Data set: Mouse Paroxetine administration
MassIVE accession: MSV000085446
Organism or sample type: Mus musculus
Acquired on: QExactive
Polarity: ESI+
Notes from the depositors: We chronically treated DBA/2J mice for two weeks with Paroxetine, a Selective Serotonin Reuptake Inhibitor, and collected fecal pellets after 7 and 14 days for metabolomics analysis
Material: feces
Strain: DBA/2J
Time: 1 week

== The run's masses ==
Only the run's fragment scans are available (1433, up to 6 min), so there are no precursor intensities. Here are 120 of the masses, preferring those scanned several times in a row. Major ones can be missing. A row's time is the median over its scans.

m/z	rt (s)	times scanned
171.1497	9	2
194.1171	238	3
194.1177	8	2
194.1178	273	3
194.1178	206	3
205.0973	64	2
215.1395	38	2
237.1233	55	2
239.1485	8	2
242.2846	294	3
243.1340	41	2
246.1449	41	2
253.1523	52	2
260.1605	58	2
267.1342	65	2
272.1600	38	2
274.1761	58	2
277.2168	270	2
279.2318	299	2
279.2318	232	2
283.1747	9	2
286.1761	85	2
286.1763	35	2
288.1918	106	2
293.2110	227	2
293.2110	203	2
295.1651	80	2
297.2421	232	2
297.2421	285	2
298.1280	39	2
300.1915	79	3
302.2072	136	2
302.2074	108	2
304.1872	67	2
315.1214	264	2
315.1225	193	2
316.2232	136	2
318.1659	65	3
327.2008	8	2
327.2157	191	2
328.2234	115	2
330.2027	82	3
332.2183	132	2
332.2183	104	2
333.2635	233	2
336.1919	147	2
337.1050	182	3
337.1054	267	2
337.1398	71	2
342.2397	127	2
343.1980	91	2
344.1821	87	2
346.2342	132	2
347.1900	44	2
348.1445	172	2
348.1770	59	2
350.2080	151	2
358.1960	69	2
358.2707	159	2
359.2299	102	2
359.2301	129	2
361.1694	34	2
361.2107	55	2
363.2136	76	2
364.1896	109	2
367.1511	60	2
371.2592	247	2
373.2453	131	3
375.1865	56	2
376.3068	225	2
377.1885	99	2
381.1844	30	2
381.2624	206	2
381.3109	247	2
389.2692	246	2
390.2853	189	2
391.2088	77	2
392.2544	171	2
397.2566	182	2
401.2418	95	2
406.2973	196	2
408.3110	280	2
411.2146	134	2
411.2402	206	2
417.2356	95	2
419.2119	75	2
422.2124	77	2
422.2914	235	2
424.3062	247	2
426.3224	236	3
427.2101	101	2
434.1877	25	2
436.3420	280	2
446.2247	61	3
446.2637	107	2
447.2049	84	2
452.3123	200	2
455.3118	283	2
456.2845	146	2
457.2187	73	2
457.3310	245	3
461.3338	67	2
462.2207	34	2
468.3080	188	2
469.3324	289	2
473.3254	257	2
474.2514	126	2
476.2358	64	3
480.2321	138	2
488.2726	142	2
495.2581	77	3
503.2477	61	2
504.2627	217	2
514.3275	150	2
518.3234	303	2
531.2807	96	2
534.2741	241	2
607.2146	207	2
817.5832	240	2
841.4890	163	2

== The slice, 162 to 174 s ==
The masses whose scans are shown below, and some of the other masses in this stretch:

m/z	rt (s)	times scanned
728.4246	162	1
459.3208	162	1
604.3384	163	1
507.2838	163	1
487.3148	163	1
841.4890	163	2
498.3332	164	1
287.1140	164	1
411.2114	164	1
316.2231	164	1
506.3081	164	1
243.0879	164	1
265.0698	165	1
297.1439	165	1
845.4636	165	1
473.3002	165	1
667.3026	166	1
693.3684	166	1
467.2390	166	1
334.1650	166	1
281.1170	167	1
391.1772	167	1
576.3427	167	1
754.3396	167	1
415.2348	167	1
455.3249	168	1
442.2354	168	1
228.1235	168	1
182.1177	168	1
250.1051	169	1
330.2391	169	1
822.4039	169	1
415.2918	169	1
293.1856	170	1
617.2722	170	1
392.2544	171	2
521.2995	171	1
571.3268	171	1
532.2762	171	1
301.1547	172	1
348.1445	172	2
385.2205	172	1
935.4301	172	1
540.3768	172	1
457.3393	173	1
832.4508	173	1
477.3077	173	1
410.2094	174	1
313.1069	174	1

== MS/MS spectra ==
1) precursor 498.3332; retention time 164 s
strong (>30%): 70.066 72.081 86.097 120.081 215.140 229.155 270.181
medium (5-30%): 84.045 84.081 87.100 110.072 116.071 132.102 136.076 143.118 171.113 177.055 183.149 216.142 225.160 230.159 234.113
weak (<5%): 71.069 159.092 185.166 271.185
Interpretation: By mass alone: 171.113 C8H15N2O2+, 143.118 C7H15N2O+, 136.076 C8H10NO+, 116.071 C5H10NO2+, 86.097 C5H12N+, 84.081 C5H10N+, 84.045 C4H6NO+, 72.081 C4H10N+, 70.066 C4H8N+. Commonly read as 136.076 (tyrosine immonium), 86.097 (leucine or isoleucine immonium), 70.066 (proline immonium), though other structures fit. Formula candidates: C29H44N3O4+, score 0.33.

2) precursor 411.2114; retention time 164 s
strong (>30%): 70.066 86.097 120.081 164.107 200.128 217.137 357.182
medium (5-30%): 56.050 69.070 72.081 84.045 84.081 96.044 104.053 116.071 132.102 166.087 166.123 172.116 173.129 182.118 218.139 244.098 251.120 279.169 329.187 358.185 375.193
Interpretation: Neutral losses: C5H8O4 to 279.169. By mass alone: 173.129 C8H17N2O2+, 166.123 C10H16NO+, 116.071 C5H10NO2+, 86.097 C5H12N+, 84.081 C5H10N+, 84.045 C4H6NO+, 72.081 C4H10N+, 70.066 C4H8N+, 69.070 C5H9+, 56.050 C3H6N+. Commonly read as 86.097 (leucine or isoleucine immonium), 84.081 (lysine or pipecolate immonium), 70.066 (proline immonium), though other structures fit. Formula candidates: C19H28N6NaO3+, score 0.35.

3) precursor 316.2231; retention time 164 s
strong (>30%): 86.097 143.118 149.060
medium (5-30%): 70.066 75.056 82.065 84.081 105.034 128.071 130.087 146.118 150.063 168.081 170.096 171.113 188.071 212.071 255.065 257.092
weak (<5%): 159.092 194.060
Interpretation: Ion formula probably C15H30N3O4+. This spectrum alone may not be enough to confirm it.
Assigned peaks: m/z 70.066 C4H8N+; m/z 75.056 C2H7N2O+; m/z 82.065 C5H8N+; m/z 84.081 C5H10N+; m/z 86.097 C5H12N+; m/z 105.034 C7H5O+; m/z 128.071 C6H10NO2+; m/z 130.087 C6H12NO2+; m/z 143.118 C7H15N2O+; m/z 146.118 C7H16NO2+; m/z 149.060 C9H9O2+; m/z 159.092 C10H11N2+; m/z 168.081 C12H10N+; m/z 170.096 C12H12N+; m/z 171.113 C8H15N2O2+
Structure candidates for C15H29N3O4 [M+H]+, most likely first: CC(C)C(N)C(=O)NC(C(=O)NC(C(=O)O)C(C)C)C(C)C (0.21); not listed (0.79)

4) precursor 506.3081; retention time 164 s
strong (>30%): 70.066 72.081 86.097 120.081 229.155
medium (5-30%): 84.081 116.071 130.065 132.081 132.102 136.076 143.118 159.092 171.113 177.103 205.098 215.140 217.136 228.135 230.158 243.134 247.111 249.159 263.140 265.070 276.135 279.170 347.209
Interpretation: By mass alone: 159.092 C10H11N2+, 136.076 C8H10NO+, 132.102 C6H14NO2+, 132.081 C9H10N+, 130.065 C9H8N+, 116.071 C5H10NO2+, 86.097 C5H12N+, 84.081 C5H10N+, 72.081 C4H10N+, 70.066 C4H8N+. Commonly read as 136.076 (tyrosine immonium), 86.097 (leucine or isoleucine immonium), 70.066 (proline immonium), though other structures fit.

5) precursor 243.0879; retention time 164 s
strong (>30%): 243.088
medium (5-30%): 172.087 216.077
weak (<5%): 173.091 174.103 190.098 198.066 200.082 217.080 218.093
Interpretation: Neutral formula C12H10N4O2 ([M+H]+); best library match lumichrome, SMILES O=c1[nH]c(=O)[nH]c2nc3cc(C)c(C)cc3nc12. Belongs to Organoheterocyclic compounds > Pteridines and derivatives.
Assigned peaks: m/z 172.087 C10H10N3+ (loss of C2HNO2); m/z 198.066 C11H8N3O+ (loss of CH3NO); m/z 200.082 C11H10N3O+ (loss of HNCO); m/z 216.077 C11H10N3O2+ (loss of HCN); m/z 243.088 precursor

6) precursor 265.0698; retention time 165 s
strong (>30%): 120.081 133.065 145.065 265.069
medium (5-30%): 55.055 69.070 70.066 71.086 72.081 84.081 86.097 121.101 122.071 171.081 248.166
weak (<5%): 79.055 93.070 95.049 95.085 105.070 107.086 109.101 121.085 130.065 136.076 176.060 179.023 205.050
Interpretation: Elutes with scan 5, and the two masses fit one molecule, C12H10N4O2, as [M+H]+ there and [M+Na]+ here. So this ion is probably C12H10N4NaO2+.

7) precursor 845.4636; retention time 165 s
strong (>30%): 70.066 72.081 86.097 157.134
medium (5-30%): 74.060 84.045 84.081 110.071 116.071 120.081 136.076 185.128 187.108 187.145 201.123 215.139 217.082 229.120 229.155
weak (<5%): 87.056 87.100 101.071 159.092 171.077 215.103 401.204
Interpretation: By mass alone: 157.134 C8H17N2O+, 136.076 C8H10NO+, 116.071 C5H10NO2+, 110.071 C5H8N3+, 86.097 C5H12N+, 84.081 C5H10N+, 84.045 C4H6NO+, 74.060 C3H8NO+, 72.081 C4H10N+, 70.066 C4H8N+. Commonly read as 86.097 (leucine or isoleucine immonium), 70.066 (proline immonium), though other structures fit.

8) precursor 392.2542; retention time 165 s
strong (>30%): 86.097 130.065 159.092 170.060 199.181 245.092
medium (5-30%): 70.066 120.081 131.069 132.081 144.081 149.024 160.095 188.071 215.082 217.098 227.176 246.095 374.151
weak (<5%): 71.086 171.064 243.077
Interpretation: Tentatively Leu-Leu-Phe, CC(C)CC(N)C(=O)NC(CC(C)C)C(=O)NC(Cc1ccccc1)C(=O)O or a related isomer (C21H33N3O4, [M+H]+). Likely class: Polypeptides.
Assigned peaks: m/z 70.066 C4H8N+; m/z 71.086 C5H11+; m/z 86.097 C5H12N+; m/z 130.065 C9H8N+; m/z 132.081 C9H10N+; m/z 144.081 C10H10N+; m/z 149.024 C8H5O3+; m/z 159.092 C10H11N2+; m/z 170.060 C11H8NO+; m/z 188.071 C11H10NO2+; m/z 199.181 C11H23N2O+; m/z 215.082 C12H11N2O2+; m/z 217.098 C12H13N2O2+; m/z 227.176 C12H23N2O2+
Structure candidates for C21H33N3O4 [M+H]+, most likely first: Leu-Leu-Phe, CC(C)CC(N)C(=O)NC(CC(C)C)C(=O)NC(Cc1ccccc1)C(=O)O (0.10); Leu-Ile-Phe, CCC(C)C(NC(=O)C(N)CC(C)C)C(=O)NC(Cc1ccccc1)C(=O)O (0.04); not listed (0.86)

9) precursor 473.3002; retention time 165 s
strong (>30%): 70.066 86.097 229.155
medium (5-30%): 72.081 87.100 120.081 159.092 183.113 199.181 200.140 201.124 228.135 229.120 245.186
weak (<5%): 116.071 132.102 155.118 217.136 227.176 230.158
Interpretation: Ion formula probably C22H41N4O7+. A better scan would help confirm this.
Assigned peaks: m/z 70.066 C4H8N+; m/z 72.081 C4H10N+; m/z 86.097 C5H12N+; m/z 116.071 C5H10NO2+; m/z 132.102 C6H14NO2+; m/z 155.118 C8H15N2O+; m/z 159.092 C10H11N2+; m/z 183.113 C9H15N2O2+; m/z 199.181 C11H23N2O+; m/z 200.140 C9H18N3O2+; m/z 201.124 C9H17N2O3+; m/z 227.176 C12H23N2O2+; m/z 228.135 C10H18N3O3+; m/z 229.120 C10H17N2O4+; m/z 229.155 C11H21N2O3+; m/z 245.186 C12H25N2O3+

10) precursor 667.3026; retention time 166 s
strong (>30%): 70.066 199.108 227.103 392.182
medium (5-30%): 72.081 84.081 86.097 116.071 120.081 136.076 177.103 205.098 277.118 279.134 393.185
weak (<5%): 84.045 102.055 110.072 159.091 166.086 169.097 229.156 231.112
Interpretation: By mass alone: 136.076 C8H10NO+, 116.071 C5H10NO2+, 86.097 C5H12N+, 84.081 C5H10N+, 72.081 C4H10N+, 70.066 C4H8N+. Commonly read as 86.097 (leucine or isoleucine immonium), 70.066 (proline immonium), though other structures fit.

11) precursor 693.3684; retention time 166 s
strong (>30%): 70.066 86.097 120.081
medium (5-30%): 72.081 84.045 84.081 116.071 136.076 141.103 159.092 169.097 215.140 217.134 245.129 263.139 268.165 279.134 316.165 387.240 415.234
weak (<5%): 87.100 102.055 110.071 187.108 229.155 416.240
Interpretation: By mass alone: 159.092 C10H11N2+, 141.103 C7H13N2O+, 136.076 C8H10NO+, 116.071 C5H10NO2+, 86.097 C5H12N+, 84.081 C5H10N+, 84.045 C4H6NO+, 72.081 C4H10N+, 70.066 C4H8N+. Commonly read as 86.097 (leucine or isoleucine immonium), 70.066 (proline immonium), though other structures fit.

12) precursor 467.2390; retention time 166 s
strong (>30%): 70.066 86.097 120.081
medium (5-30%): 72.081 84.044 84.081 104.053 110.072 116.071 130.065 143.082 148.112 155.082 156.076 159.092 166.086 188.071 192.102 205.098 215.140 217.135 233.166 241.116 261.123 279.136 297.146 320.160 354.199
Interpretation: By mass alone: 159.092 C10H11N2+, 156.076 C6H10N3O2+, 155.082 C7H11N2O2+, 148.112 C10H14N+, 130.065 C9H8N+, 116.071 C5H10NO2+, 86.097 C5H12N+, 84.081 C5H10N+, 84.044 C4H6NO+, 72.081 C4H10N+, 70.066 C4H8N+. Commonly read as 159.092 (tryptophan immonium), 86.097 (leucine or isoleucine immonium), 84.081 (lysine or pipecolate immonium), though other structures fit.

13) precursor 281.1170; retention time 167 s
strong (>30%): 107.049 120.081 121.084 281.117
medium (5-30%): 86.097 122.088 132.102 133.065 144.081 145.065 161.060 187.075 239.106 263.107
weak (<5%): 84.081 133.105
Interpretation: Neutral losses: H2O to 263.107. By mass alone: 144.081 C10H10N+, 132.102 C6H14NO2+, 107.049 C7H7O+, 86.097 C5H12N+.

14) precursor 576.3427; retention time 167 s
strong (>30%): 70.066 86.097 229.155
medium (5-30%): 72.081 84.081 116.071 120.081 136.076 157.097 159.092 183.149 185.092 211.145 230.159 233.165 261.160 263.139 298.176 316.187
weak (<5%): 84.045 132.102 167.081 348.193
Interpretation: Tentatively CCC(C)C(NC(=O)C(CO)NC(=O)C1CCCN1C(=O)C(CC(C)C)NC(=O)C(N)Cc1ccccc1)C(=O)O or a related isomer (C29H45N5O7, [M+H]+). Likely class: Polypeptides.
Assigned peaks: m/z 70.066 C4H8N+; m/z 72.081 C4H10N+; m/z 84.045 C4H6NO+; m/z 84.081 C5H10N+; m/z 86.097 C5H12N+; m/z 116.071 C5H10NO2+; m/z 132.102 C6H14NO2+; m/z 136.076 C8H10NO+; m/z 157.097 C7H13N2O2+; m/z 159.092 C10H11N2+; m/z 167.081 C8H11N2O2+; m/z 183.149 C10H19N2O+; m/z 185.092 C8H13N2O3+; m/z 211.145 C11H19N2O2+; m/z 229.155 C11H21N2O3+; m/z 233.165 C14H21N2O+; m/z 261.160 C15H21N2O2+; m/z 263.139 C14H19N2O3+; m/z 298.176 C14H24N3O4+; m/z 316.187 C14H26N3O5+; m/z 348.193 C18H26N3O4+

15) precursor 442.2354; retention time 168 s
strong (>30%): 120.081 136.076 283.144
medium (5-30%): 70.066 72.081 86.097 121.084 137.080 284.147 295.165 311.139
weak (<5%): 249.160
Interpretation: Likely formula C24H31N3O5 ([M+H]+, ion C24H32N3O5+). Likely class: Carboxylic acids and derivatives.
Assigned peaks: m/z 70.066 C4H8N+; m/z 72.081 C4H10N+; m/z 86.097 C5H12N+; m/z 136.076 C8H10NO+; m/z 249.160 C14H21N2O2+; m/z 283.144 C17H19N2O2+; m/z 295.165 C15H23N2O4+; m/z 311.139 C18H19N2O3+
Structure candidates for C24H31N3O5 [M+H]+, most likely first: Tyr-Phe-Leu, CC(C)CC(NC(=O)C(Cc1ccccc1)NC(=O)C(N)Cc1ccc(O)cc1)C(=O)O (0.09); Phe-Tyr-Leu, CC(C)CC(NC(=O)C(Cc1ccc(O)cc1)NC(=O)C(N)Cc1ccccc1)C(=O)O (0.08); Phe-Tyr-Ile, CCC(C)C(NC(=O)C(Cc1ccc(O)cc1)NC(=O)C(N)Cc1ccccc1)C(=O)O (0.06); Tyr-Phe-Ile, CCC(C)C(NC(=O)C(Cc1ccccc1)NC(=O)C(N)Cc1ccc(O)cc1)C(=O)O (0.04); not listed (0.73)

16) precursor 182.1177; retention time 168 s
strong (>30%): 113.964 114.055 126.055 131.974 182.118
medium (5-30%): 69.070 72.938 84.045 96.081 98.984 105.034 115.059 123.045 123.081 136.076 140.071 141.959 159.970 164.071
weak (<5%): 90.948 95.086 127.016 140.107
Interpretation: Ion formula probably C10H16NO2+. A better scan would help confirm this.

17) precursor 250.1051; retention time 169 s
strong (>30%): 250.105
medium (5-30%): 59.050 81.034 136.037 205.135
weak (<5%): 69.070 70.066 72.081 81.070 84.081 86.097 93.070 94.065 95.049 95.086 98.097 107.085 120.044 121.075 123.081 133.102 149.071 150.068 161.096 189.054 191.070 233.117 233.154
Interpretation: Likely formula C11H17NO4 ([M+Na]+, ion C11H17NNaO4+).
Assigned peaks: m/z 59.050 C3H7O+; m/z 69.070 C5H9+; m/z 70.066 C4H8N+; m/z 72.081 C4H10N+; m/z 81.034 C5H5O+; m/z 81.070 C6H9+; m/z 84.081 C5H10N+; m/z 86.097 C5H12N+; m/z 93.070 C7H9+; m/z 94.065 C6H8N+; m/z 95.049 C6H7O+; m/z 95.086 C7H11+; m/z 98.097 C6H12N+; m/z 107.085 C8H11+; m/z 120.044 C7H6NO+; m/z 123.081 C8H11O+; m/z 133.102 C10H13+; m/z 136.037 C5H7NNaO2+; m/z 161.096 C11H13O+; m/z 191.070 C11H11O3+; m/z 250.105 precursor

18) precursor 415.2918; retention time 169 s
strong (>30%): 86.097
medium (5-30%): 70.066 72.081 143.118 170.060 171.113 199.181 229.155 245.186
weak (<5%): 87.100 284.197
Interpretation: Tentatively CC(C)CC(NC(=O)C(CC(C)C)NC(=O)C(NC(=O)C(C)N)C(C)C)C(=O)O or a related isomer (C20H38N4O5, [M+H]+). Likely class: Polypeptides.
Assigned peaks: m/z 70.066 C4H8N+; m/z 72.081 C4H10N+; m/z 86.097 C5H12N+; m/z 143.118 C7H15N2O+; m/z 170.060 C11H8NO+; m/z 171.113 C8H15N2O2+; m/z 199.181 C11H23N2O+; m/z 229.155 C11H21N2O3+; m/z 245.186 C12H25N2O3+; m/z 284.197 C14H26N3O3+

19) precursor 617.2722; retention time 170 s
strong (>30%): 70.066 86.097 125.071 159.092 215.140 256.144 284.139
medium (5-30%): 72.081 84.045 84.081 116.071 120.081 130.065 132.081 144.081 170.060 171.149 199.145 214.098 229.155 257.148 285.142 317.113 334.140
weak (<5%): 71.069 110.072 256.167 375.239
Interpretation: Likely formula C32H36N6O7 ([M+H]+, ion C32H37N6O7+). Likely class: Polypeptides.
Assigned peaks: m/z 70.066 C4H8N+; m/z 72.081 C4H10N+; m/z 84.045 C4H6NO+; m/z 84.081 C5H10N+; m/z 86.097 C5H12N+; m/z 110.072 C5H8N3+; m/z 116.071 C5H10NO2+; m/z 125.071 C6H9N2O+; m/z 130.065 C9H8N+; m/z 132.081 C9H10N+; m/z 144.081 C10H10N+; m/z 159.092 C10H11N2+; m/z 170.060 C11H8NO+; m/z 171.149 C9H19N2O+; m/z 199.145 C10H19N2O2+; m/z 214.098 C12H12N3O+; m/z 215.140 C10H19N2O3+; m/z 229.155 C11H21N2O3+; m/z 256.144 C15H18N3O+; m/z 256.167 C12H22N3O3+; m/z 284.139 C16H18N3O2+; m/z 334.140 C16H20N3O5+
Structure candidates for C32H36N6O7 [M+H]+, most likely first: O=C(O)CCC(NC(=O)C(Cc1c[nH]c2ccccc12)NC(=O)C(Cc1c[nH]c2ccccc12)NC(=O)C1CCCN1)C(=O)O (in silico) (0.12); NC(Cc1c[nH]c2ccccc12)C(=O)N1CCCC1C(=O)NC(Cc1c[nH]c2ccccc12)C(=O)NC(CCC(=O)O)C(=O)O (in silico) (0.03); not listed (0.85)

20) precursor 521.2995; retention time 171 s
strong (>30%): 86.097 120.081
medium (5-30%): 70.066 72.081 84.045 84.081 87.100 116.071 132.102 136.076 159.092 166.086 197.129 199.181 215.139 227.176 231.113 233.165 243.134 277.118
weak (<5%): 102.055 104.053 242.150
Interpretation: Likely formula C26H40N4O7 ([M+H]+, ion C26H41N4O7+).
Assigned peaks: m/z 70.066 C4H8N+; m/z 72.081 C4H10N+; m/z 84.045 C4H6NO+; m/z 84.081 C5H10N+; m/z 86.097 C5H12N+; m/z 102.055 C4H8NO2+; m/z 116.071 C5H10NO2+; m/z 132.102 C6H14NO2+; m/z 136.076 C8H10NO+; m/z 159.092 C10H11N2+; m/z 166.086 C9H12NO2+; m/z 197.129 C10H17N2O2+; m/z 199.181 C11H23N2O+; m/z 215.139 C10H19N2O3+; m/z 227.176 C12H23N2O2+; m/z 231.113 C13H15N2O2+; m/z 233.165 C14H21N2O+; m/z 242.150 C11H20N3O3+; m/z 243.134 C11H19N2O4+; m/z 277.118 C14H17N2O4+

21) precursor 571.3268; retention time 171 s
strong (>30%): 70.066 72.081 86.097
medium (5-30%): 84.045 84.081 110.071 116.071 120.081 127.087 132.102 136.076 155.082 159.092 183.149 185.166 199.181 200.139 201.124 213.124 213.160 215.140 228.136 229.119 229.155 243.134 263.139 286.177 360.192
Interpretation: By mass alone: 159.092 C10H11N2+, 136.076 C8H10NO+, 132.102 C6H14NO2+, 127.087 C6H11N2O+, 116.071 C5H10NO2+, 86.097 C5H12N+, 84.081 C5H10N+, 84.045 C4H6NO+, 72.081 C4H10N+, 70.066 C4H8N+. Commonly read as 136.076 (tyrosine immonium), 86.097 (leucine or isoleucine immonium), 70.066 (proline immonium), though other structures fit.

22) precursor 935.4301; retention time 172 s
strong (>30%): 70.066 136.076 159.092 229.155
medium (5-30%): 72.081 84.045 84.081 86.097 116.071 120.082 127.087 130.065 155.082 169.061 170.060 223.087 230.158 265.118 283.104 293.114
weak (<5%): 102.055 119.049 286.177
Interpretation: Ion formula probably C44H59N10O13+.
Assigned peaks: m/z 70.066 C4H8N+; m/z 72.081 C4H10N+; m/z 84.045 C4H6NO+; m/z 84.081 C5H10N+; m/z 86.097 C5H12N+; m/z 102.055 C4H8NO2+; m/z 116.071 C5H10NO2+; m/z 119.049 C8H7O+; m/z 127.087 C6H11N2O+; m/z 130.065 C9H8N+; m/z 136.076 C8H10NO+; m/z 155.082 C7H11N2O2+; m/z 159.092 C10H11N2+; m/z 169.061 C7H9N2O3+; m/z 170.060 C11H8NO+; m/z 223.087 C14H11N2O+; m/z 229.155 C11H21N2O3+; m/z 265.118 C13H17N2O4+

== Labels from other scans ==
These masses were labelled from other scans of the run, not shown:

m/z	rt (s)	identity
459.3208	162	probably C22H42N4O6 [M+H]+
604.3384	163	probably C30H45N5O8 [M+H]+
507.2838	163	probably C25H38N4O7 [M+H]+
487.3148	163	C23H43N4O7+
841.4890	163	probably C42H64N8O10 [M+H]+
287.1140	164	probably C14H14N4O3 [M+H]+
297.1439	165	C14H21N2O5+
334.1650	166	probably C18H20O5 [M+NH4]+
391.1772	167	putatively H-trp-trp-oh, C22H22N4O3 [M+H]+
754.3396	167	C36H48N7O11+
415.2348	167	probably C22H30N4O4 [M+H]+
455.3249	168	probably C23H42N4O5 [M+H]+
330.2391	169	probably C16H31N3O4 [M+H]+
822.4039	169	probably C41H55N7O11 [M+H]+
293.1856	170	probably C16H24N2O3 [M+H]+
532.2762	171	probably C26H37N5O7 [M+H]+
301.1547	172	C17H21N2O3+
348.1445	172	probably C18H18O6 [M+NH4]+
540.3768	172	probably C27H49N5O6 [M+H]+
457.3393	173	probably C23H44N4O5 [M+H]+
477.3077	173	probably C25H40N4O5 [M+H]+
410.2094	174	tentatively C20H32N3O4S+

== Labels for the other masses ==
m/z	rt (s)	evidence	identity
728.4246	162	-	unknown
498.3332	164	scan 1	unknown
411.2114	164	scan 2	unknown
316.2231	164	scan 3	tentatively C15H30N3O4+
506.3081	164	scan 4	unknown
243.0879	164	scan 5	putatively lumichrome, C12H10N4O2 [M+H]+
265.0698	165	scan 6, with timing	probably [M+Na]+ of the molecule that gives 243.0879 (putatively lumichrome)
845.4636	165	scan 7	unknown
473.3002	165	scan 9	tentatively C22H41N4O7+
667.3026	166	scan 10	unknown
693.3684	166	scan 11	unknown
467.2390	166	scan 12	unknown
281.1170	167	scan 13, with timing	probably [M+H-2H2O]+ of the molecule that gives 334.1650 (C18H20O5)
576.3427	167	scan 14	tentatively CCC(C)C(NC(=O)C(CO)NC(=O)C1CCCN1C(=O)C(CC(C)C)NC(=O)C(N)Cc1ccccc1)C(=O)O or an isomer, C29H45N5O7 [M+H]+
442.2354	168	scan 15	probably C24H31N3O5 [M+H]+
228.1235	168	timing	probably [M+H]+ of the molecule that gives 250.1051 (C11H17NO4)
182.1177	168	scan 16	tentatively C10H16NO2+
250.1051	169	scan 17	probably C11H17NO4 [M+Na]+
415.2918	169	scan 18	tentatively CC(C)CC(NC(=O)C(CC(C)C)NC(=O)C(NC(=O)C(C)N)C(C)C)C(=O)O or an isomer, C20H38N4O5 [M+H]+
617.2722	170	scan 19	probably C32H36N6O7 [M+H]+
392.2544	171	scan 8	tentatively Leu-Leu-Phe or an isomer, C21H33N3O4 [M+H]+
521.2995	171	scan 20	probably C26H40N4O7 [M+H]+
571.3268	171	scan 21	unknown
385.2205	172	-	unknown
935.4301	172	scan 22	tentatively C44H59N10O13+
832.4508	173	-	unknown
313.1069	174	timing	probably [M+H-H2O]+ of the molecule that gives 348.1445 (C18H18O6)

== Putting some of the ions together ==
- At 164 s, 2 masses probably come from one molecule, putatively lumichrome (C12H10N4O2): 243.0879 [M+H]+ and 265.0698 [M+Na]+.
- At 166 s, 2 masses probably come from one molecule, C18H20O5: 334.1650 [M+NH4]+ and 281.1170 [M+H-2H2O]+.
- At 169 s, 2 masses probably come from one molecule, C11H17NO4: 250.1051 [M+Na]+ and 228.1235 [M+H]+.
- At 172 s, 2 masses probably come from one molecule, C18H18O6: 348.1445 [M+NH4]+ and 313.1069 [M+H-H2O]+.